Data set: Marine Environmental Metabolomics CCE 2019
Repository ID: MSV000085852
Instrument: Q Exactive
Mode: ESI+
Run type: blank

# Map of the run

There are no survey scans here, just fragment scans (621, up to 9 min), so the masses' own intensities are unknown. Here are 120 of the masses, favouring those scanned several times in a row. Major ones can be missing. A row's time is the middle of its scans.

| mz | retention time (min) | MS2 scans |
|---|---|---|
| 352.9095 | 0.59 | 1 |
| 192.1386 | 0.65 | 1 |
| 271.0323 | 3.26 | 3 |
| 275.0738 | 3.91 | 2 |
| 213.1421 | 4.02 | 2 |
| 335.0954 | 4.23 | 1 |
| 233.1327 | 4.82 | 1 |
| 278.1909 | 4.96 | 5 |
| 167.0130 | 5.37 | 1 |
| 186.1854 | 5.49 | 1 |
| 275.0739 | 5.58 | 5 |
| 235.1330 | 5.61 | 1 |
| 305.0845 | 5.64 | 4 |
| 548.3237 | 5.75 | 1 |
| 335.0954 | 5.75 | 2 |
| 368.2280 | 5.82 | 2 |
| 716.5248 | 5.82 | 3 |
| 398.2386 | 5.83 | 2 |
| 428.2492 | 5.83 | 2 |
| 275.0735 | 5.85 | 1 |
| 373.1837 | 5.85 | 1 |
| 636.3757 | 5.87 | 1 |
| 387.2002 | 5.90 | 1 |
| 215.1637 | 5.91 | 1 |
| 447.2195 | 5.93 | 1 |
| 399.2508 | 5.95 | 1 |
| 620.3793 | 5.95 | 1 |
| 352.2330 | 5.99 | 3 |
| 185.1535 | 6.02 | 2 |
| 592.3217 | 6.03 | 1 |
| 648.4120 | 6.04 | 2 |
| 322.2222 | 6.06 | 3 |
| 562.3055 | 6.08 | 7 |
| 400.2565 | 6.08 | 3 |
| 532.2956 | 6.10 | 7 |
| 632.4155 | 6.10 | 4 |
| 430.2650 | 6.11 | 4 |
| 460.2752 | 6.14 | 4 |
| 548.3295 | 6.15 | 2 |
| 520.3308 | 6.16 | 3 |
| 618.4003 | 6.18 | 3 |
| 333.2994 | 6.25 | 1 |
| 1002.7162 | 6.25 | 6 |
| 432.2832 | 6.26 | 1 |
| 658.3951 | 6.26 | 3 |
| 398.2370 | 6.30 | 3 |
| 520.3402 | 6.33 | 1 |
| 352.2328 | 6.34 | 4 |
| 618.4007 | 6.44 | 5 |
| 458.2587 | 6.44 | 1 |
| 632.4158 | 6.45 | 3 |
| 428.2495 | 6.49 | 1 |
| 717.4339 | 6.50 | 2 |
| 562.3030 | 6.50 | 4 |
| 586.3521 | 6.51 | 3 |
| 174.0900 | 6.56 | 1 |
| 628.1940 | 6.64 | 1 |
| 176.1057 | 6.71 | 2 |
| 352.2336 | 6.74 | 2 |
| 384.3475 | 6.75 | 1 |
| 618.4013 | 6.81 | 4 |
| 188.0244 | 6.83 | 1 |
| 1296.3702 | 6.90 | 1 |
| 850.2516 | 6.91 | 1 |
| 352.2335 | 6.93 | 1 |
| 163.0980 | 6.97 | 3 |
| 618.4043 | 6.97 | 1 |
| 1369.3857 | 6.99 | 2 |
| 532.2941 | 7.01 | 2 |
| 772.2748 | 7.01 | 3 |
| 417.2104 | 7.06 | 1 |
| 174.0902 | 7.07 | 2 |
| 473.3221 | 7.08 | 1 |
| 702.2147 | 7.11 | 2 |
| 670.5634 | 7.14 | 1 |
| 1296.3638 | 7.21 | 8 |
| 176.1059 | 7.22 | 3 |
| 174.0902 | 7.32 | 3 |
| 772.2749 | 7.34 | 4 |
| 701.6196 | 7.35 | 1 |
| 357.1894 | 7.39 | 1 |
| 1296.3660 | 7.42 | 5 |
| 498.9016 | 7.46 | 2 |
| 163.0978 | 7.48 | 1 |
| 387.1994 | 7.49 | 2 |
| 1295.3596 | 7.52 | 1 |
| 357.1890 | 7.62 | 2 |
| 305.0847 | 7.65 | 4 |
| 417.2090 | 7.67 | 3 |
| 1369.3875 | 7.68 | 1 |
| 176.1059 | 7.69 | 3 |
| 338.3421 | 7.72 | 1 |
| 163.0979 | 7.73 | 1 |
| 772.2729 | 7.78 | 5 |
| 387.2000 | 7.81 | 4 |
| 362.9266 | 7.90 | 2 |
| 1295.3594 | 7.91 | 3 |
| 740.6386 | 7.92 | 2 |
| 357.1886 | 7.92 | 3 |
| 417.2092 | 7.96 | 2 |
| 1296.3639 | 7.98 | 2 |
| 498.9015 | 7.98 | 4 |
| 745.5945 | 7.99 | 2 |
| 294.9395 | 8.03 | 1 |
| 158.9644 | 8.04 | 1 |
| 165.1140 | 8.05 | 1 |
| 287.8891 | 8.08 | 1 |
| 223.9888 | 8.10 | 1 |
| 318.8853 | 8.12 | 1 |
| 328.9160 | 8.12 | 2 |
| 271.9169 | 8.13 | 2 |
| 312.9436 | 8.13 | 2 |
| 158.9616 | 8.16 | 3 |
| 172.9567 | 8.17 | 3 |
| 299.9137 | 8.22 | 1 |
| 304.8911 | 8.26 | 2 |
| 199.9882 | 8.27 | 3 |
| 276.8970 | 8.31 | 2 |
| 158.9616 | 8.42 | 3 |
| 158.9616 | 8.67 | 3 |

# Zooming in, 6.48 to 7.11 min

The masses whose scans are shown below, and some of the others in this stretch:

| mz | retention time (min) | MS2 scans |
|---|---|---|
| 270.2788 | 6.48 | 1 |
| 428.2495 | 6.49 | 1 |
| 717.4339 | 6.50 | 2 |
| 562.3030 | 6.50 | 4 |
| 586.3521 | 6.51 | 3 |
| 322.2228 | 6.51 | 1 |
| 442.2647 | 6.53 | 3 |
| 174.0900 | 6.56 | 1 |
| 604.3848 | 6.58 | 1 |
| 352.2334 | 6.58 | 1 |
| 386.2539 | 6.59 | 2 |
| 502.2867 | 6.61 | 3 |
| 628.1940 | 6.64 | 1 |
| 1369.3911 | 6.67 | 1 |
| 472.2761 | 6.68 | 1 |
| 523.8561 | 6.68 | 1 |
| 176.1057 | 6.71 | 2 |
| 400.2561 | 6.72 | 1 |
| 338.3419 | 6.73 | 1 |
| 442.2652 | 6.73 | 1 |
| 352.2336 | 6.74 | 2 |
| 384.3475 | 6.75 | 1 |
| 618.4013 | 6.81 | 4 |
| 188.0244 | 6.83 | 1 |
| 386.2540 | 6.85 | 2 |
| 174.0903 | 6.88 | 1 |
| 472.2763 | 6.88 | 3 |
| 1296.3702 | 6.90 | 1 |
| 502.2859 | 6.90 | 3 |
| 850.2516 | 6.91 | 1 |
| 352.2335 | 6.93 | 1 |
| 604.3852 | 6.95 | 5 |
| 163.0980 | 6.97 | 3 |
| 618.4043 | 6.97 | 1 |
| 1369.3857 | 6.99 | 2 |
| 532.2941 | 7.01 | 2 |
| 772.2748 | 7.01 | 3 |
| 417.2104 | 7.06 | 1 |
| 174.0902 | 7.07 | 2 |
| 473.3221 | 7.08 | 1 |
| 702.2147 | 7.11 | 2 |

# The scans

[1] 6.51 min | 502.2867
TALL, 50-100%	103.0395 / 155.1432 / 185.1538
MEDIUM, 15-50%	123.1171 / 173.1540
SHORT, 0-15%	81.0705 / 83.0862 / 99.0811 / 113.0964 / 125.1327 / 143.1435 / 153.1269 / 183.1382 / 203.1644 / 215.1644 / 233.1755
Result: C21H44NO12+; most likely C21H40O12 as [M+NH4]+. No structure assigned.
Peaks: 81.0705: C6H9+; 83.0862: C6H11+; 99.0811: C6H11O+; 103.0395: C4H7O3+; 113.0964: C7H13O+; 123.1171: C9H15+; 155.1432: C10H19O+; 173.1540: C10H21O2+; 185.1538: C11H21O2+; 203.1644: C11H23O3+; 215.1644: C12H23O3+

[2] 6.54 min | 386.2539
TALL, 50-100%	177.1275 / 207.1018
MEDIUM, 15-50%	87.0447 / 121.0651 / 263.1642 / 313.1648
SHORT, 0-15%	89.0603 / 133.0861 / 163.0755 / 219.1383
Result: [M+NH4]+ of C20H32O6, probably Cc1cc(CCC(=O)OCCOCCOCCO)cc(C(C)(C)C)c1O. Class: Benzene and substituted derivatives.
Peaks: 87.0447: C4H7O2+; 121.0651: C8H9O+; 133.0861: C6H13O3+; 163.0755: C10H11O2+; 177.1275: C12H17O+; 207.1018: C12H15O3+
Possible structures for C20H32O6 [M+NH4]+ (probability): Cc1cc(CCC(=O)OCCOCCOCCO)cc(C(C)(C)C)c1O (0.80); other (0.20)

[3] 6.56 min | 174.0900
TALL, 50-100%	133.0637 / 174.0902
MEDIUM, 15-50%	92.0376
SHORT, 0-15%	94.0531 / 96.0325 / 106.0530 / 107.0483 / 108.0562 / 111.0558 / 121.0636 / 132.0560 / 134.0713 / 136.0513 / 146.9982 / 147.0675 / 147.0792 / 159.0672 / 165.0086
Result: By mass alone: 132.0560 C7H6N3+. No formula scored well. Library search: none.

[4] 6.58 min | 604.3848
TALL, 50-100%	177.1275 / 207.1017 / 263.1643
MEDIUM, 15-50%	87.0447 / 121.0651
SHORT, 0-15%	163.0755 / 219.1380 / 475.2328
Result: [M+NH4]+ of C34H50O8, probably Cc1cc(CCC(=O)OCCOCCOCCOC(=O)CCc2cc(C)c(O)c(C(C)(C)C)c2)cc(C(C)(C)C)c1O. Class: Benzene and substituted derivatives.
Peaks: 87.0447: C4H7O2+; 121.0651: C8H9O+; 163.0755: C10H11O2+; 177.1275: C12H17O+; 207.1017: C12H15O3+
Possible structures for C34H50O8 [M+NH4]+ (probability): Cc1cc(CCC(=O)OCCOCCOCCOC(=O)CCc2cc(C)c(O)c(C(C)(C)C)c2)cc(C(C)(C)C)c1O (0.85); other (0.15)

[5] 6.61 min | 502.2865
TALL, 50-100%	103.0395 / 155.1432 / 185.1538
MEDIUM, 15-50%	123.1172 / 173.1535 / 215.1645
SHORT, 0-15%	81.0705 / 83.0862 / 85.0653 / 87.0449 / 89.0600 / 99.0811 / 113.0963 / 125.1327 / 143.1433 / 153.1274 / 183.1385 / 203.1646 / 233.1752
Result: C21H44NO12+; most likely C21H40O12 as [M+NH4]+. No structure assigned.
Peaks: 81.0705: C6H9+; 83.0862: C6H11+; 99.0811: C6H11O+; 103.0395: C4H7O3+; 123.1172: C9H15+; 155.1432: C10H19O+; 173.1535: C10H21O2+; 185.1538: C11H21O2+; 203.1646: C11H23O3+; 215.1645: C12H23O3+

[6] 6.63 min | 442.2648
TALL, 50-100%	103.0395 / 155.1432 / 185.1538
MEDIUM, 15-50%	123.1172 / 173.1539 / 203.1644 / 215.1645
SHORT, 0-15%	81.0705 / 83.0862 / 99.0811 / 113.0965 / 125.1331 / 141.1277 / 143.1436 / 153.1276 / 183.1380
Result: C19H40NO10+; most likely C19H36O10 as [M+NH4]+. No structure assigned.
Peaks: 81.0705: C6H9+; 83.0862: C6H11+; 99.0811: C6H11O+; 103.0395: C4H7O3+; 123.1172: C9H15+; 155.1432: C10H19O+; 173.1539: C10H21O2+; 185.1538: C11H21O2+; 203.1644: C11H23O3+; 215.1645: C12H23O3+

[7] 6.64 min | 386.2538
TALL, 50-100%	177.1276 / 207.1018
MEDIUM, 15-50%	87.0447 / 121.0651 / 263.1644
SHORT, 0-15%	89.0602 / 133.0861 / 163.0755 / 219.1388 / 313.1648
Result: [M+NH4]+ of C20H32O6, probably Cc1cc(CCC(=O)OCCOCCOCCO)cc(C(C)(C)C)c1O. Class: Benzene and substituted derivatives.
Peaks: 87.0447: C4H7O2+; 121.0651: C8H9O+; 163.0755: C10H11O2+; 177.1276: C12H17O+; 207.1018: C12H15O3+
Possible structures for C20H32O6 [M+NH4]+ (probability): Cc1cc(CCC(=O)OCCOCCOCCO)cc(C(C)(C)C)c1O (0.80); other (0.20)

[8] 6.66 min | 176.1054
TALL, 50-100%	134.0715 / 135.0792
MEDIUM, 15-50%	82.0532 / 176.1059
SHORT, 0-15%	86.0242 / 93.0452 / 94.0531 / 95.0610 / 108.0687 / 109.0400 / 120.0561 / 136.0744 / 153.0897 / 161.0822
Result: By mass alone: 134.0715 C7H8N3+. No formula scored well. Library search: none.

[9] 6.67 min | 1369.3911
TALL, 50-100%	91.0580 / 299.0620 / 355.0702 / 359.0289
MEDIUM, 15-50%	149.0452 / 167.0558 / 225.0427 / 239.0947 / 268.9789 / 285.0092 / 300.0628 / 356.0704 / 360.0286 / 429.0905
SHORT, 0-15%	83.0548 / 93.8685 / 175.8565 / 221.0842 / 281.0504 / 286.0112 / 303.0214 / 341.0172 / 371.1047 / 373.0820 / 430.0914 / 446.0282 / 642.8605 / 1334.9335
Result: Likely siloxane background ion.

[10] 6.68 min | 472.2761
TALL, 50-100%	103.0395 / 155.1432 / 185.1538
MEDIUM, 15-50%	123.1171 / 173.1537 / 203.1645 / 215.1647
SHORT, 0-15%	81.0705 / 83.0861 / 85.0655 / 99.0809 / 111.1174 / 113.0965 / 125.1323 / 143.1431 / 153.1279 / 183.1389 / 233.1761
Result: C20H42NO11+; most likely C20H38O11 as [M+NH4]+. No structure assigned.
Peaks: 81.0705: C6H9+; 83.0861: C6H11+; 99.0809: C6H11O+; 103.0395: C4H7O3+; 123.1171: C9H15+; 125.1323: C9H17+; 155.1432: C10H19O+; 173.1537: C10H21O2+; 185.1538: C11H21O2+; 203.1645: C11H23O3+; 215.1647: C12H23O3+

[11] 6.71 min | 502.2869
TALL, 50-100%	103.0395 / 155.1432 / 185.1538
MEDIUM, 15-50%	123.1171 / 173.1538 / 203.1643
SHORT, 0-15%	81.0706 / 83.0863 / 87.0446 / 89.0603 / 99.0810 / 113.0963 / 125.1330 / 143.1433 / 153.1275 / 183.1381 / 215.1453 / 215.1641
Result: C21H44NO12+; most likely C21H40O12 as [M+NH4]+. No structure assigned.
Peaks: 81.0706: C6H9+; 83.0863: C6H11+; 99.0810: C6H11O+; 103.0395: C4H7O3+; 123.1171: C9H15+; 155.1432: C10H19O+; 173.1538: C10H21O2+; 185.1538: C11H21O2+; 203.1643: C11H23O3+

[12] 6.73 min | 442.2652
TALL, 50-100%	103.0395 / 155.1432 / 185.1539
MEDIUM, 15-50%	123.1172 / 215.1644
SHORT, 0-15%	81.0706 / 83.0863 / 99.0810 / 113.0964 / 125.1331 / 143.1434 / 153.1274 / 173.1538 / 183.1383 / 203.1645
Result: C19H40NO10+; most likely C19H36O10 as [M+NH4]+. No structure assigned.
Peaks: 81.0706: C6H9+; 83.0863: C6H11+; 99.0810: C6H11O+; 103.0395: C4H7O3+; 123.1172: C9H15+; 155.1432: C10H19O+; 173.1538: C10H21O2+; 185.1539: C11H21O2+; 203.1645: C11H23O3+; 215.1644: C12H23O3+

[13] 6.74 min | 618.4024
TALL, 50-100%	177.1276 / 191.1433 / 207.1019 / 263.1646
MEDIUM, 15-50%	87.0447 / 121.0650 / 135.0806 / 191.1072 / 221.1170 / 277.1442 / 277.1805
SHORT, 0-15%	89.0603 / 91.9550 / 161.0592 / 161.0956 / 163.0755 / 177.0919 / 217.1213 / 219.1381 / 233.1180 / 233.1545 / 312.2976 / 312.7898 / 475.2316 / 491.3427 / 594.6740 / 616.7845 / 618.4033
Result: C35H56NO8+; most likely C35H52O8 as [M+NH4]+. No structure assigned. Class: Benzene and substituted derivatives.
Peaks: 87.0447: C4H7O2+; 121.0650: C8H9O+; 135.0806: C9H11O+; 163.0755: C10H11O2+; 177.0919: C11H13O2+; 177.1276: C12H17O+; 191.1072: C12H15O2+; 191.1433: C13H19O+; 207.1019: C12H15O3+; 219.1381: C14H19O2+; 233.1545: C15H21O2+; 263.1646: C16H23O3+; 277.1442: C16H21O4+; 277.1805: C17H25O3+; 618.4033: C35H56NO8+ (precursor)
Possible structures for C35H52O8 [M+NH4]+ (probability): COc1c(C)cc(CCC(=O)OCCOCCOCCOC(=O)CCc2cc(C)c(O)c(C(C)(C)C)c2)cc1C(C)(C)C (0.06); CCC(C)(C)c1cc(CCC(=O)OCCOCCOCCOC(=O)CCc2cc(C)c(O)c(C(C)(C)C)c2)cc(C)c1O (in silico) (0.05); Cc1cc(CCC(=O)OCCOCCOCCOC(=O)CCc2cc(C(C)(C)C)c(O)c(C)c2C)cc(C(C)(C)C)c1O (in silico) (0.03); other (0.86)

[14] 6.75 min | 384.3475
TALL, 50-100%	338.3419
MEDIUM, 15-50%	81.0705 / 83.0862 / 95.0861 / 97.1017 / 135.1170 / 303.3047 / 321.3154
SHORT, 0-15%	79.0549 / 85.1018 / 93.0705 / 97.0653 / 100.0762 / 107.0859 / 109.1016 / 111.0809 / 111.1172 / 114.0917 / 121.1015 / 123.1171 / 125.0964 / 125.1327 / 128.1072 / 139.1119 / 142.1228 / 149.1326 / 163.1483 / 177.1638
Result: Ion formula C23H46NO3+; adduct and structure open.
Peaks: 81.0705: C6H9+; 83.0862: C6H11+; 85.1018: C6H13+; 93.0705: C7H9+; 95.0861: C7H11+; 97.0653: C6H9O+; 97.1017: C7H13+; 100.0762: C5H10NO+; 107.0859: C8H11+; 109.1016: C8H13+; 111.0809: C7H11O+; 111.1172: C8H15+; 114.0917: C6H12NO+; 121.1015: C9H13+; 123.1171: C9H15+; 125.0964: C8H13O+; 125.1327: C9H17+; 128.1072: C7H14NO+; 135.1170: C10H15+; 139.1119: C9H15O+; 142.1228: C8H16NO+; 149.1326: C11H17+; 163.1483: C12H19+

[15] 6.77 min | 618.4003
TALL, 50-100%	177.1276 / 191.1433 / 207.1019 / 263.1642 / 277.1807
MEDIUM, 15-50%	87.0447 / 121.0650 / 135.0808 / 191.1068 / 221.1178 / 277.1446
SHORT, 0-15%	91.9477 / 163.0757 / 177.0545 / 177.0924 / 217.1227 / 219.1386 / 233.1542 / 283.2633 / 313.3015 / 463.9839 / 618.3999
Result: C35H56NO8+; most likely C35H52O8 as [M+NH4]+. No structure assigned. Class: Benzene and substituted derivatives.
Peaks: 87.0447: C4H7O2+; 121.0650: C8H9O+; 135.0808: C9H11O+; 163.0757: C10H11O2+; 177.0924: C11H13O2+; 177.1276: C12H17O+; 191.1068: C12H15O2+; 191.1433: C13H19O+; 207.1019: C12H15O3+; 217.1227: C14H17O2+; 219.1386: C14H19O2+; 221.1178: C13H17O3+; 233.1542: C15H21O2+; 277.1446: C16H21O4+; 277.1807: C17H25O3+; 618.3999: C35H56NO8+ (precursor)
Possible structures for C35H52O8 [M+NH4]+ (probability): COc1c(C)cc(CCC(=O)OCCOCCOCCOC(=O)CCc2cc(C)c(O)c(C(C)(C)C)c2)cc1C(C)(C)C (0.06); CCC(C)(C)c1cc(CCC(=O)OCCOCCOCCOC(=O)CCc2cc(C)c(O)c(C(C)(C)C)c2)cc(C)c1O (in silico) (0.05); Cc1cc(CCC(=O)OCCOCCOCCOC(=O)CCc2cc(C(C)(C)C)c(O)c(C)c2C)cc(C(C)(C)C)c1O (in silico) (0.03); other (0.86)

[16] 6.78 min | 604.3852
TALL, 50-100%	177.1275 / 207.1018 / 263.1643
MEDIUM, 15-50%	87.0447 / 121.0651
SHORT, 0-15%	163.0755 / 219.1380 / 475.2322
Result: [M+NH4]+ of C34H50O8, probably Cc1cc(CCC(=O)OCCOCCOCCOC(=O)CCc2cc(C)c(O)c(C(C)(C)C)c2)cc(C(C)(C)C)c1O. Class: Benzene and substituted derivatives.
Peaks: 87.0447: C4H7O2+; 121.0651: C8H9O+; 163.0755: C10H11O2+; 177.1275: C12H17O+; 207.1018: C12H15O3+
Possible structures for C34H50O8 [M+NH4]+ (probability): Cc1cc(CCC(=O)OCCOCCOCCOC(=O)CCc2cc(C)c(O)c(C(C)(C)C)c2)cc(C(C)(C)C)c1O (0.85); other (0.15)

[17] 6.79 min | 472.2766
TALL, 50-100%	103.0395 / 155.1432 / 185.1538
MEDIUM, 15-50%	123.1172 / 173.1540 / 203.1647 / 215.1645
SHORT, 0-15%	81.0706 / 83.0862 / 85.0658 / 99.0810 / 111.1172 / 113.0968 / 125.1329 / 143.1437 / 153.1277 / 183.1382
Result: C20H42NO11+; most likely C20H38O11 as [M+NH4]+. No structure assigned.
Peaks: 81.0706: C6H9+; 83.0862: C6H11+; 99.0810: C6H11O+; 103.0395: C4H7O3+; 123.1172: C9H15+; 125.1329: C9H17+; 155.1432: C10H19O+; 173.1540: C10H21O2+; 185.1538: C11H21O2+; 203.1647: C11H23O3+; 215.1645: C12H23O3+

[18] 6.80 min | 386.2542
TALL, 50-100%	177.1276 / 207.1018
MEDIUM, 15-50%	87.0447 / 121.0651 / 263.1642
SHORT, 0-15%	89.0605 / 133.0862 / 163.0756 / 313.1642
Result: [M+NH4]+ of C20H32O6, probably Cc1cc(CCC(=O)OCCOCCOCCO)cc(C(C)(C)C)c1O. Class: Benzene and substituted derivatives.
Peaks: 87.0447: C4H7O2+; 121.0651: C8H9O+; 133.0862: C6H13O3+; 163.0756: C10H11O2+; 177.1276: C12H17O+; 207.1018: C12H15O3+
Possible structures for C20H32O6 [M+NH4]+ (probability): Cc1cc(CCC(=O)OCCOCCOCCO)cc(C(C)(C)C)c1O (0.80); other (0.20)

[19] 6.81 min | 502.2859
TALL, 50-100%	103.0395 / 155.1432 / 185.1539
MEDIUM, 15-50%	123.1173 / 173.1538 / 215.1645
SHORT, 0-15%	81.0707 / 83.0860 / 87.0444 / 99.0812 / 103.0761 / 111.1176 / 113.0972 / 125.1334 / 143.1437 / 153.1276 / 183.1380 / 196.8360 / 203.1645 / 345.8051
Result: C21H44NO12+; most likely C21H40O12 as [M+NH4]+. No structure assigned.
Peaks: 81.0707: C6H9+; 83.0860: C6H11+; 99.0812: C6H11O+; 103.0395: C4H7O3+; 123.1173: C9H15+; 143.1437: C9H19O+; 155.1432: C10H19O+; 173.1538: C10H21O2+; 183.1380: C11H19O2+; 185.1539: C11H21O2+; 203.1645: C11H23O3+; 215.1645: C12H23O3+

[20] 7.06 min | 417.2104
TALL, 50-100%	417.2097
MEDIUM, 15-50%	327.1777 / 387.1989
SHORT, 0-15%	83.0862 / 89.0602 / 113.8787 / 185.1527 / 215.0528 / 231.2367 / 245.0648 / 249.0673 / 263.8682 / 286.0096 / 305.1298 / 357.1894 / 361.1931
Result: Ion formula probably C18H34NaO9+. This ion alone may not settle the call.

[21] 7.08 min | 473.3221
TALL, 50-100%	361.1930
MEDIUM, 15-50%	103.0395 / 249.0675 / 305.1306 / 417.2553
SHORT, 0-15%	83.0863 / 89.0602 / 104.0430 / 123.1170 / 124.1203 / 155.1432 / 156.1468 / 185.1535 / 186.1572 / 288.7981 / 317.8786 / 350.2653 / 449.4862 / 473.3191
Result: By mass alone: 103.0395 C4H7O3+, 89.0602 C4H9O2+. No formula scored well. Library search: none.

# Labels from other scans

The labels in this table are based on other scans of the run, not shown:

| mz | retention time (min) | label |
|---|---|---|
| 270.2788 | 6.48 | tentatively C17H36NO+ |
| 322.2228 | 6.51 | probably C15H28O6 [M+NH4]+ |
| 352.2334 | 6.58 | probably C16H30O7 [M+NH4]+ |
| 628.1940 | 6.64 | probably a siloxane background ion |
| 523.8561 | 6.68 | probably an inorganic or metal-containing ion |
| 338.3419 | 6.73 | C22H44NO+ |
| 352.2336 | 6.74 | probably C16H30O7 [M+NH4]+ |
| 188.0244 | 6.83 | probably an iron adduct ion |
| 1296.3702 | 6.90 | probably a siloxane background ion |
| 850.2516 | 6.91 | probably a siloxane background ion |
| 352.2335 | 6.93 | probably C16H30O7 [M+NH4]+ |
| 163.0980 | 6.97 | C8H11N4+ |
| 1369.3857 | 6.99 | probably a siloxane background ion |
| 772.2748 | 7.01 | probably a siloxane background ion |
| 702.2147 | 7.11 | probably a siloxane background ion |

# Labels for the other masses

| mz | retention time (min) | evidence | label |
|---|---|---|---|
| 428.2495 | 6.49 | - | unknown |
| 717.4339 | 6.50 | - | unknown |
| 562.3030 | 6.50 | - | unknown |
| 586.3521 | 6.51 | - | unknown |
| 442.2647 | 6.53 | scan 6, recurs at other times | probably C19H36O10 [M+NH4]+ (perhaps background, or a peak's tail) |
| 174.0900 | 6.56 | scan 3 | unknown |
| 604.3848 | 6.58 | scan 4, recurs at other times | likely Cc1cc(CCC(=O)OCCOCCOCCOC(=O)CCc2cc(C)c(O)c(C(C)(C)C)c2)cc(C(C)(C)C)c1O, C34H50O8 [M+NH4]+, usually a lab contaminant (perhaps background, or a peak's tail) |
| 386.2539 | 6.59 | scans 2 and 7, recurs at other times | likely Cc1cc(CCC(=O)OCCOCCOCCO)cc(C(C)(C)C)c1O, C20H32O6 [M+NH4]+, usually a lab contaminant (perhaps background, or a peak's tail) |
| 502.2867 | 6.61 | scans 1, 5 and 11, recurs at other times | probably C21H40O12 [M+NH4]+ (perhaps background, or a peak's tail) |
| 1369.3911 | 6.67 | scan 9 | probably a siloxane background ion |
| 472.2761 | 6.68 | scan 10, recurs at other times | probably C20H38O11 [M+NH4]+ (perhaps background, or a peak's tail) |
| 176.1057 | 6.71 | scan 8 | unknown |
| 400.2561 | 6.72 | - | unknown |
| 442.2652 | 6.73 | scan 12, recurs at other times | probably C19H36O10 [M+NH4]+ (perhaps background, or a peak's tail) |
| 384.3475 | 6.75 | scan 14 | C23H46NO3+ |
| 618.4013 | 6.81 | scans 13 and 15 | probably C35H52O8 [M+NH4]+ |
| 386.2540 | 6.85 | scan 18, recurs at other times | likely Cc1cc(CCC(=O)OCCOCCOCCO)cc(C(C)(C)C)c1O, C20H32O6 [M+NH4]+, usually a lab contaminant (perhaps background, or a peak's tail) |
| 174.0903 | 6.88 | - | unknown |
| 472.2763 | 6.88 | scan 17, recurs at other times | probably C20H38O11 [M+NH4]+ (perhaps background, or a peak's tail) |
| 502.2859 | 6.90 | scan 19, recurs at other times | probably C21H40O12 [M+NH4]+ (perhaps background, or a peak's tail) |
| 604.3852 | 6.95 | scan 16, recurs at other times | likely Cc1cc(CCC(=O)OCCOCCOCCOC(=O)CCc2cc(C)c(O)c(C(C)(C)C)c2)cc(C(C)(C)C)c1O, C34H50O8 [M+NH4]+, usually a lab contaminant (perhaps background, or a peak's tail) |
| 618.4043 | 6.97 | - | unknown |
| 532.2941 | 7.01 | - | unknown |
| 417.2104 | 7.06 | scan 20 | tentatively C18H34NaO9+ |
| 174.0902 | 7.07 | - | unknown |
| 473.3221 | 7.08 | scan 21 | unknown |